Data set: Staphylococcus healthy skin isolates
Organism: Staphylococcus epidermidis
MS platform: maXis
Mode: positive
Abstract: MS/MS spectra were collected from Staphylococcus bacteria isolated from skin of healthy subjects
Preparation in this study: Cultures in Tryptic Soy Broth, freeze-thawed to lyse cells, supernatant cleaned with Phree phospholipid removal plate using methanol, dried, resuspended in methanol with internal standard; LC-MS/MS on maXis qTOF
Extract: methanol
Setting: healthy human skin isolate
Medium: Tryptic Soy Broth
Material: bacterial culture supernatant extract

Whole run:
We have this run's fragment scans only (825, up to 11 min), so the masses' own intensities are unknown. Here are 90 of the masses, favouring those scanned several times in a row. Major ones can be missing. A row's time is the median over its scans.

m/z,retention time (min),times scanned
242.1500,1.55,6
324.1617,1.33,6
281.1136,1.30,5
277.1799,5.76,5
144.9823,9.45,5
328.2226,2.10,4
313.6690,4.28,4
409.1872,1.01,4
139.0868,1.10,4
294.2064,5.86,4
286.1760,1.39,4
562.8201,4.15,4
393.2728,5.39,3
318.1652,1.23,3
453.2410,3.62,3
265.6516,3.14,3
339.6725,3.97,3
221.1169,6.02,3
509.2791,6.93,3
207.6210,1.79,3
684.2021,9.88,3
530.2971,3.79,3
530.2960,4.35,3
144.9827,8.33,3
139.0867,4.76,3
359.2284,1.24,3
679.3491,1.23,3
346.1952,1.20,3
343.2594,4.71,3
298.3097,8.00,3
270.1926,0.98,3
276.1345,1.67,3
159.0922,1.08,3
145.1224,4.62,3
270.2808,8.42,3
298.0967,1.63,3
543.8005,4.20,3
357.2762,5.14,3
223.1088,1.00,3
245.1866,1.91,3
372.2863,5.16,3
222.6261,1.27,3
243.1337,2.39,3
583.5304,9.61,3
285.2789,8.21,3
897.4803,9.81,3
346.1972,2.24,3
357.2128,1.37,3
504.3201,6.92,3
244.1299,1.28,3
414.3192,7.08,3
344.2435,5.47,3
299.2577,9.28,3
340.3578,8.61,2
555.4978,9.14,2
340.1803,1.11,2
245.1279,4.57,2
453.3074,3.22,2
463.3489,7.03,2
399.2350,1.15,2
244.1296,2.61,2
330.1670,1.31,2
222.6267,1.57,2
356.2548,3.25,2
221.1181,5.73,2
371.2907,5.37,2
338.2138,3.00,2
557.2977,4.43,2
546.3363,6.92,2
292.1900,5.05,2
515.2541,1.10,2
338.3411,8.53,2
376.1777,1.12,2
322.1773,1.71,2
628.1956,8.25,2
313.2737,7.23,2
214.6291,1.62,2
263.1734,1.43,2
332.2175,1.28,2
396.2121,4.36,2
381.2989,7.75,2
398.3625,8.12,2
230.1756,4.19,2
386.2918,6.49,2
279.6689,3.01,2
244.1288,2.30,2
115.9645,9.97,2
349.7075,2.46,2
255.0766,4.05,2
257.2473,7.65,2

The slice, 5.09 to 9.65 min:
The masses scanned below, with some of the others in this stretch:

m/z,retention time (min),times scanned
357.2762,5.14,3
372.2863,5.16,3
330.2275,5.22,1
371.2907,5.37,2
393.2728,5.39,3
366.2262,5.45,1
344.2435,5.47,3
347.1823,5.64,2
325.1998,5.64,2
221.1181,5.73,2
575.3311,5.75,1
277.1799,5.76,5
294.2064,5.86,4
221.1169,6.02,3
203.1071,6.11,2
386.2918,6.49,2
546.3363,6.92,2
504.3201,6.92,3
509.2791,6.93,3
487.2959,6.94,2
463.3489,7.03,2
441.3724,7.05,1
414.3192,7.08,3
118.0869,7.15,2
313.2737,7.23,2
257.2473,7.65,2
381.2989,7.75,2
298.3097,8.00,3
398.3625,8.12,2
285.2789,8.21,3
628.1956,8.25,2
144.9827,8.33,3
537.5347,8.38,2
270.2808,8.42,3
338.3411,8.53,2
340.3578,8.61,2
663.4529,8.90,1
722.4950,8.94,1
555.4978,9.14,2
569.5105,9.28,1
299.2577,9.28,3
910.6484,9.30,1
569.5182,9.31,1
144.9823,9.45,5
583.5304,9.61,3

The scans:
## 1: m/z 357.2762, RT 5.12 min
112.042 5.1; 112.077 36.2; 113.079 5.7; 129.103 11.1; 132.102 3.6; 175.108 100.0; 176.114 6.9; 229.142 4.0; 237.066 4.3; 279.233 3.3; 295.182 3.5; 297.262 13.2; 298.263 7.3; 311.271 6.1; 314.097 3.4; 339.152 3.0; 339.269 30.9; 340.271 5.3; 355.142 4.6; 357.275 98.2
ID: Ion C19H37N2O4+, likely [M+H]+ of C19H36N2O4; structure open.
Peak assignments: 112.077 = C6H10NO+ | 129.103 = C6H13N2O+ | 175.108 = C7H15N2O3+ (C12H22O lost) | 311.271 = C18H35N2O2+ (CH2O2 lost) | 357.275 = C19H37N2O4+ precursor
Candidates for C19H36N2O4 [M+H]+, with the chance of each: CCCCCCCCCCCC(=O)NC(CCCNC(C)=O)C(=O)O (in silico) 0.09 | CCCCCCCCCCCC(=O)NCCCC(NC(C)=O)C(=O)O (in silico) 0.09 | not listed 0.82

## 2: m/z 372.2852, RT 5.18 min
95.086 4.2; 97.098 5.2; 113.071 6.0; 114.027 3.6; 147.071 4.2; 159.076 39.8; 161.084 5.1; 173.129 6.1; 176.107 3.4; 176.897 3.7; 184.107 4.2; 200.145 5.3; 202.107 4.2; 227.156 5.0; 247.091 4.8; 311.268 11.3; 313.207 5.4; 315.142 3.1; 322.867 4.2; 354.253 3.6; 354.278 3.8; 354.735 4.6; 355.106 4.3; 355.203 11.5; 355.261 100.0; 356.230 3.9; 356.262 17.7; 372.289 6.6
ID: Ion C19H38N3O4+, likely [M+H]+ of C19H37N3O4; structure open. Class: Carboxylic acids and derivatives.
Peak assignments: 95.086 = C7H11+ | 113.071 = C5H9N2O+ | 159.076 = C6H11N2O3+ | 173.129 = C8H17N2O2+ (C11H21NO2 lost) | 184.107 = C8H14N3O2+ (C11H24O2 lost) | 200.145 = C14H18N+ | 202.107 = C9H16NO4+ (C10H22N2 lost) | 311.268 = C18H35N2O2+ (CH3NO2 lost) | 355.261 = C19H35N2O4+ (NH3 lost) | 372.289 = C19H38N3O4+ precursor

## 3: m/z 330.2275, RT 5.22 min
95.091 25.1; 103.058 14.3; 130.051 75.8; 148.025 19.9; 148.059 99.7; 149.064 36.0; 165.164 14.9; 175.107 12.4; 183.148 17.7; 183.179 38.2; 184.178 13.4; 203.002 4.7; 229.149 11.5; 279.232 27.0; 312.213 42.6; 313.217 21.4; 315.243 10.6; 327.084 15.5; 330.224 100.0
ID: Tentatively glutamate dodecanoic acid, CCCCCCCCCCCC(=O)NC(CCC(=O)O)C(=O)O or a related isomer (C17H31NO5, [M+H]+). Class: Carboxylic acids and derivatives.
Peak assignments: 130.051 = C5H8NO3+ | 148.025 = C4H6NO5+ (C13H26 lost) | 148.059 = C5H10NO4+ (C12H22O lost) | 165.164 = C12H21+ (C5H11NO5 lost) | 312.213 = C17H30NO4+ (H2O lost) | 330.224 = C17H32NO5+ precursor

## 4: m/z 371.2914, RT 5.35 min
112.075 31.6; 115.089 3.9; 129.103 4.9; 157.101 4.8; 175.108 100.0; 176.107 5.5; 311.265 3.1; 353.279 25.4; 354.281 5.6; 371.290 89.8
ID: Ion C20H39N2O4+, likely [M+H]+ of C20H38N2O4; structure open. Class: Carboxylic acids and derivatives.
Peak assignments: 112.075 = C6H10NO+ | 129.103 = C6H13N2O+ | 157.101 = C12H13+ | 175.108 = C7H15N2O3+ (C13H24O lost) | 176.107 = C11H14NO+ | 353.279 = C20H37N2O3+ (H2O lost) | 371.290 = C20H39N2O4+ precursor
Candidates for C20H38N2O4 [M+H]+, with the chance of each: CCCCCCCCCCCCC(=O)NC(CCCNC(C)=O)C(=O)O (in silico) 0.15 | CCCCCCCCCCCCC(=O)NCCCC(NC(C)=O)C(=O)O (in silico) 0.07 | not listed 0.78

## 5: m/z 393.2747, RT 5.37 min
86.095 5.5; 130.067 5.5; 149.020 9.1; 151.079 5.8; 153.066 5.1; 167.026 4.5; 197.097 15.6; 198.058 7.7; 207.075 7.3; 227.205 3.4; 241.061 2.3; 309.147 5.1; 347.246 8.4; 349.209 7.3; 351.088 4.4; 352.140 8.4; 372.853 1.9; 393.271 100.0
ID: Appears at about the same time as scan 4, and together they fit one molecule, C20H38N2O4, as [M+H]+ there and [M+Na]+ here. So this ion is probably C20H38N2NaO4+.
Peak assignments: 86.095 = C5H12N+ | 130.067 = C9H8N+ | 149.020 = C6H6NaO3+ | 197.097 = C14H13O+ | 349.209 = C17H30N2NaO4+ (C3H8 lost) | 393.271 = C20H38N2NaO4+ precursor

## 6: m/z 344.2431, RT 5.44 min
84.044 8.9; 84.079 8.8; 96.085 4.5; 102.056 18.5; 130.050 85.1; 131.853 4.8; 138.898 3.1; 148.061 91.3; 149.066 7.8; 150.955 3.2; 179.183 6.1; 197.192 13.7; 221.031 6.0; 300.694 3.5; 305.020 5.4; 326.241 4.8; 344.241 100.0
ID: Ion C18H34NO5+, likely [M+H]+ of C18H33NO5; structure open. Class: Carboxylic acids and derivatives.
Peak assignments: 84.044 = C4H6NO+ | 102.056 = C4H8NO2+ | 130.050 = C5H8NO3+ | 148.061 = C5H10NO4+ (C13H24O lost) | 197.192 = C13H25O+ (C5H9NO4 lost) | 344.241 = C18H34NO5+ precursor

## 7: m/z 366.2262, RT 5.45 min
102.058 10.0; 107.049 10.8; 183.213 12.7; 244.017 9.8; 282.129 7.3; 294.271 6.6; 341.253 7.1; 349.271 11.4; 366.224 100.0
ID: Comes out with scan 6, and together they fit one molecule, C18H33NO5, as [M+H]+ there and [M+Na]+ here. That would make the ion C18H33NNaO5+.

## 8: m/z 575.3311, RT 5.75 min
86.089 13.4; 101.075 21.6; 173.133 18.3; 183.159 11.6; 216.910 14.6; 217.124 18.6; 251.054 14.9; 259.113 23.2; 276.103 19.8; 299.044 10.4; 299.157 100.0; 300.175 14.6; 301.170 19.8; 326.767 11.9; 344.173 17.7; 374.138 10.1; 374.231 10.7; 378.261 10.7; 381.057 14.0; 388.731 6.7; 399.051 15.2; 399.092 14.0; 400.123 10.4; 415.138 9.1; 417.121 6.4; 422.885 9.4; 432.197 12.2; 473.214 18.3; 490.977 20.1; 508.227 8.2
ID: Best ion formula, uncertain: C34H48NaO6+. Another ion of the same compound would help confirm this. Some main peaks are unassigned, so the spectrum may be mixed.

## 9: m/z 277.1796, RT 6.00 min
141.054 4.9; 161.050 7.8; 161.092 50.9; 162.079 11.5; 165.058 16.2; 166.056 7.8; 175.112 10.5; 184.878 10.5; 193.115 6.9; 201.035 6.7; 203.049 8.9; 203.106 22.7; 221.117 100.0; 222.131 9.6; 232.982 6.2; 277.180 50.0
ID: Composition C17H25O3+; not identified further.
Peak assignments: 141.054 = C7H9O3+ (C10H16 lost) | 175.112 = C12H15O+ (C5H10O2 lost) | 203.106 = C13H15O2+ (C4H10O lost) | 221.117 = C13H17O3+ (C4H8 lost) | 277.180 = C17H25O3+ precursor

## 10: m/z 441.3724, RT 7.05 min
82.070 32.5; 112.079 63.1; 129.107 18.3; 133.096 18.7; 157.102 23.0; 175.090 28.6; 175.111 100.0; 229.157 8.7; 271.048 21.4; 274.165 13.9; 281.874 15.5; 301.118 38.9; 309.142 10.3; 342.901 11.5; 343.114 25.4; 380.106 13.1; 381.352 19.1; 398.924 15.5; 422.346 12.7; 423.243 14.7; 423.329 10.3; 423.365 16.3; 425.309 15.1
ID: Losses from the precursor: H2O to 423.365, C2H4O2 to 381.352. Low-mass fragments fit 133.096 C5H13N2O2+. Formula: undetermined. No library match.

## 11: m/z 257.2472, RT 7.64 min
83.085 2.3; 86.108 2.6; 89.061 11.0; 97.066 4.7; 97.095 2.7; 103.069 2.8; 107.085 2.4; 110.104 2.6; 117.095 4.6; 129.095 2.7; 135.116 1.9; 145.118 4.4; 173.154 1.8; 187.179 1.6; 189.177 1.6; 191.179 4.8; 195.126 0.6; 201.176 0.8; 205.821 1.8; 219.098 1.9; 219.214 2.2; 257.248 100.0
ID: Ion C16H33O2+, likely [M+H]+ of C16H32O2; structure open.
Peak assignments: 83.085 = C6H11+ (C10H22O2 lost) | 97.066 = C6H9O+ | 107.085 = C8H11+ | 135.116 = C10H15+ | 173.154 = C10H21O2+ (C6H12 lost) | 191.179 = C14H23+ | 257.248 = C16H33O2+ precursor
Candidates for C16H32O2 [M+H]+, with the chance of each: Methyl pentadecanoate, CCCCCCCCCCCCCCC(=O)OC 0.36 | Palmitic acid, CCCCCCCCCCCCCCCC(=O)O 0.05 | Dodecyl butyrate, CCCCCCCCCCCCOC(=O)CCC 0.05 | not listed 0.54

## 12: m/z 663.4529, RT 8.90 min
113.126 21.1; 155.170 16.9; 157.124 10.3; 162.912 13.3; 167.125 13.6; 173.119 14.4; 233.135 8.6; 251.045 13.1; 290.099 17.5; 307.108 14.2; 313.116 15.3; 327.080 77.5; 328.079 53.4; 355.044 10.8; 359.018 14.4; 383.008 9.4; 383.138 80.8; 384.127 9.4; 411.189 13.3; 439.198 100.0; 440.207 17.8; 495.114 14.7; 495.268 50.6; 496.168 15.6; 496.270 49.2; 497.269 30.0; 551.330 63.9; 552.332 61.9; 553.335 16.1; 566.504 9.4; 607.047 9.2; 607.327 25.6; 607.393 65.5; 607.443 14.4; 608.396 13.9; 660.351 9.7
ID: Composition C42H64O4P+; not identified further. Class: Organic phosphoric acids and derivatives.
Peak assignments: 233.135 = C18H17+ | 251.045 = C12H12O4P+ | 383.138 = C22H24O4P+ | 439.198 = C26H32O4P+ | 495.268 = C30H40O4P+ (C12H24 lost) | 551.330 = C34H48O4P+ (C8H16 lost) | 607.393 = C38H56O4P+ (C4H8 lost)

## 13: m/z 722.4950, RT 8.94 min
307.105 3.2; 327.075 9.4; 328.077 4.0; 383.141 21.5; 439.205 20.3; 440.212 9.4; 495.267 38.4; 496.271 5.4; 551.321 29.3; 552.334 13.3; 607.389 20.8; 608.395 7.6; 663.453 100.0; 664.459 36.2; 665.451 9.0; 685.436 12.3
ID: Best ion formula, uncertain: C44H69NO5P+.
Peak assignments: 327.075 = C18H16O4P+ | 439.205 = C26H32O4P+ | 495.267 = C30H40O4P+ | 607.389 = C38H56O4P+ (C6H13NO lost) | 663.453 = C42H64O4P+ (C2H5NO lost)

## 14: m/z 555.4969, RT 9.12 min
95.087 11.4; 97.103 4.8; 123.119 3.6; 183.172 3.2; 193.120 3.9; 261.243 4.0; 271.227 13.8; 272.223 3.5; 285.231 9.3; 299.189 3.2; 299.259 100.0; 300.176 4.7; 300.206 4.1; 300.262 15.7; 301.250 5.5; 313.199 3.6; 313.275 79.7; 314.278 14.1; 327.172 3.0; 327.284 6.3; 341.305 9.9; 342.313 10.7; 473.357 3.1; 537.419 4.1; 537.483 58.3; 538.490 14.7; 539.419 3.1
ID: Composition C34H67O5+; not identified further. Class: Glycerolipids.
Peak assignments: 95.087 = C7H11+ | 271.227 = C16H31O3+ | 299.259 = C18H35O3+ | 301.250 = C21H33O+ | 313.275 = C19H37O3+ | 341.305 = C21H41O3+ | 537.483 = C34H65O4+ (H2O lost)

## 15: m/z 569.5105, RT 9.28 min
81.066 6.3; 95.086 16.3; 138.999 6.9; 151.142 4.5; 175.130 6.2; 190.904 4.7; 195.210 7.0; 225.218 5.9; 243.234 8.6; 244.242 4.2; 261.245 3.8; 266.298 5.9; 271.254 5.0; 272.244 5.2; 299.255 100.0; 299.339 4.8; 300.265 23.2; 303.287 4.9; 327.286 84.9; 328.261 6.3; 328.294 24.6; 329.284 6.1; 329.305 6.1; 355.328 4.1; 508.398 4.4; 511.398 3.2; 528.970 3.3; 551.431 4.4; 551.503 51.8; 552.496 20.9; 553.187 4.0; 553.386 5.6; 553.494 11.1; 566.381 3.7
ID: Composition C35H69O5+; not identified further. Class: Glycerolipids.
Peak assignments: 95.086 = C7H11+ | 195.210 = C14H27+ | 243.234 = C15H31O2+ | 299.255 = C18H35O3+ | 303.287 = C18H39O3+ | 327.286 = C20H39O3+ | 329.305 = C20H41O3+ | 551.503 = C35H67O4+ (H2O lost)

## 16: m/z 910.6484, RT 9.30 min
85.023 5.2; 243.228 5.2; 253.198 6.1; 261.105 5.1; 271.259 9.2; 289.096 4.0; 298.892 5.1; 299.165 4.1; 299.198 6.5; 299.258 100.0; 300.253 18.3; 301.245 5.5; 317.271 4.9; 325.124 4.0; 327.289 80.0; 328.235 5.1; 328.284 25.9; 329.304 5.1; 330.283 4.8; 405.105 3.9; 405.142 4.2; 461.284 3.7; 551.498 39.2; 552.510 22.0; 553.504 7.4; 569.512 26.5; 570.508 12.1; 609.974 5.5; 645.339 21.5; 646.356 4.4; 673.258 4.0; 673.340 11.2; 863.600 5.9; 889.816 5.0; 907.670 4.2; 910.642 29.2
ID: Level 4: C47H92NO15+.
Peak assignments: 299.165 = C19H23O3+ | 299.198 = C20H27O2+ | 299.258 = C18H35O3+ | 300.253 = C17H34NO3+ | 327.289 = C20H39O3+ | 328.284 = C19H38NO3+ | 329.304 = C20H41O3+ | 551.498 = C35H67O4+ | 569.512 = C35H69O5+ | 570.508 = C34H68NO5+ | 646.356 = C28H56NO15+ | 863.600 = C46H87O14+ (CH5NO lost) | 910.642 = C47H92NO15+ precursor

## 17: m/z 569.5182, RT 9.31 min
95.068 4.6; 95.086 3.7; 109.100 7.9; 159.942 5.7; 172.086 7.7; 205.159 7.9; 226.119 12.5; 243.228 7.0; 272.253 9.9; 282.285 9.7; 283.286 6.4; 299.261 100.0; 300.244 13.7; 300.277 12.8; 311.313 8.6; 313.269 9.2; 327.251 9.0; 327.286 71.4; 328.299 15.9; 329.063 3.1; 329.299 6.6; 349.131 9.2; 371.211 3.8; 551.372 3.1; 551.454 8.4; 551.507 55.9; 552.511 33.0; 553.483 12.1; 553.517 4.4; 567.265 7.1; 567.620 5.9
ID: Composition C35H69O5+; not identified further. A better scan would help confirm this.
Peak assignments: 109.100 = C8H13+ | 205.159 = C14H21O+ | 327.251 = C19H35O4+ | 327.286 = C20H39O3+ | 551.507 = C35H67O4+ (H2O lost) | 553.483 = C34H65O5+ (CH4 lost)

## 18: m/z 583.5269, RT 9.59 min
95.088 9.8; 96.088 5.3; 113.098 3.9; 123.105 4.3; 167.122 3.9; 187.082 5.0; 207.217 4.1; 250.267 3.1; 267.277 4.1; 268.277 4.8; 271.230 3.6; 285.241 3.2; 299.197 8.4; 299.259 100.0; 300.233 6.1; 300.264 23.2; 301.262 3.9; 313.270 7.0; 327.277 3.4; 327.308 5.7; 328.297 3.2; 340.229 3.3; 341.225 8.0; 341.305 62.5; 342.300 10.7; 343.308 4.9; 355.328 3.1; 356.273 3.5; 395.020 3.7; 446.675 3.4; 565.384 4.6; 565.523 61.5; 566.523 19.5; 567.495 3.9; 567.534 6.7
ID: Best ion formula, uncertain: C36H71O5+.
Peak assignments: 299.259 = C18H35O3+ | 313.270 = C19H37O3+ | 341.305 = C21H41O3+ | 565.523 = C36H69O4+ (H2O lost)

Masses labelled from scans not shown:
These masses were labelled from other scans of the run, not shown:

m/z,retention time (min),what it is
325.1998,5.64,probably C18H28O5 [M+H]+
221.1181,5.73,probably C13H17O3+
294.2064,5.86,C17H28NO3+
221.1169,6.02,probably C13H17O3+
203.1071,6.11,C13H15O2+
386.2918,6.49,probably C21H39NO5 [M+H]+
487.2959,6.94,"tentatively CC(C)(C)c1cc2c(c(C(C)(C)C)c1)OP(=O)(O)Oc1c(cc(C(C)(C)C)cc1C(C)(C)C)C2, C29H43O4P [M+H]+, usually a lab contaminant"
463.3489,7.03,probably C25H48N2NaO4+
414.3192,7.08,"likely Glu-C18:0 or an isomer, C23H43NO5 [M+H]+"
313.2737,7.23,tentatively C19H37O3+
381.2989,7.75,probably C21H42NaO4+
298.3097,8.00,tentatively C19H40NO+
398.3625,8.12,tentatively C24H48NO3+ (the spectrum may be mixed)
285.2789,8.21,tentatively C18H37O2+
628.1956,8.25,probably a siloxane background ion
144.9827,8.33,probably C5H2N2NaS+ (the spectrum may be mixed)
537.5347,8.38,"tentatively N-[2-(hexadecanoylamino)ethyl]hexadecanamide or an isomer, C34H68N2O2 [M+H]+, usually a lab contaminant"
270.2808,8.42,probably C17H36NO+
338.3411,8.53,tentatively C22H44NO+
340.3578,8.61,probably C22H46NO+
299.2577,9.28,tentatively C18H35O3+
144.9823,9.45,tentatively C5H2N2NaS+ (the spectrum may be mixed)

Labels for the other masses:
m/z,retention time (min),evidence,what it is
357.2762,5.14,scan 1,probably C19H36N2O4 [M+H]+
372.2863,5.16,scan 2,probably C19H37N3O4 [M+H]+
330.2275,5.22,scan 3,"tentatively glutamate dodecanoic acid or an isomer, C17H31NO5 [M+H]+"
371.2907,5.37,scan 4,probably C20H38N2O4 [M+H]+
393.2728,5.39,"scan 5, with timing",probably [M+Na]+ of the molecule that gives 371.2907 (C20H38N2O4)
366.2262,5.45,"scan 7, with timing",probably [M+Na]+ of the molecule that gives 344.2435 (C18H33NO5)
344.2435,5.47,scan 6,probably C18H33NO5 [M+H]+
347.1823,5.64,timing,probably [M+Na]+ of the molecule that gives 325.1998 (C18H28O5)
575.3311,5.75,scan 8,tentatively C34H48NaO6+ (the spectrum may be mixed)
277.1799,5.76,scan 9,C17H25O3+
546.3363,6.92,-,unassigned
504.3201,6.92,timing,"probably [M+NH4]+ of the molecule that gives 487.2959 (C29H43O4P), usually a lab contaminant"
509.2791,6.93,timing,"probably [M+Na]+ of the molecule that gives 487.2959 (C29H43O4P), usually a lab contaminant"
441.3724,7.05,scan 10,unassigned
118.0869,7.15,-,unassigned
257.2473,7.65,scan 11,probably C16H32O2 [M+H]+
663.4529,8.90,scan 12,C42H64O4P+
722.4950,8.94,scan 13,tentatively C44H69NO5P+
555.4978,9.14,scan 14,C34H67O5+
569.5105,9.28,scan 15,C35H69O5+
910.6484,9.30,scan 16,C47H92NO15+
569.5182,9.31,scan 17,probably C35H69O5+
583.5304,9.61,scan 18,tentatively C36H71O5+

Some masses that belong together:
- At 5.37 min, 2 masses probably come from one molecule, C20H38N2O4: 371.2907 [M+H]+ and 393.2728 [M+Na]+.
- At 5.47 min, 2 masses probably come from one molecule, C18H33NO5: 344.2435 [M+H]+ and 366.2262 [M+Na]+.
- At 5.64 min, 2 masses probably come from one molecule, C18H28O5: 325.1998 [M+H]+ and 347.1823 [M+Na]+.
- At 6.94 min, 3 masses probably come from one molecule, tentatively CC(C)(C)c1cc2c(c(C(C)(C)C)c1)OP(=O)(O)Oc1c(cc(C(C)(C)C)cc1C(C)(C)C)C2 (C29H43O4P), usually a lab contaminant: 487.2959 [M+H]+, 509.2791 [M+Na]+ and 504.3201 [M+NH4]+.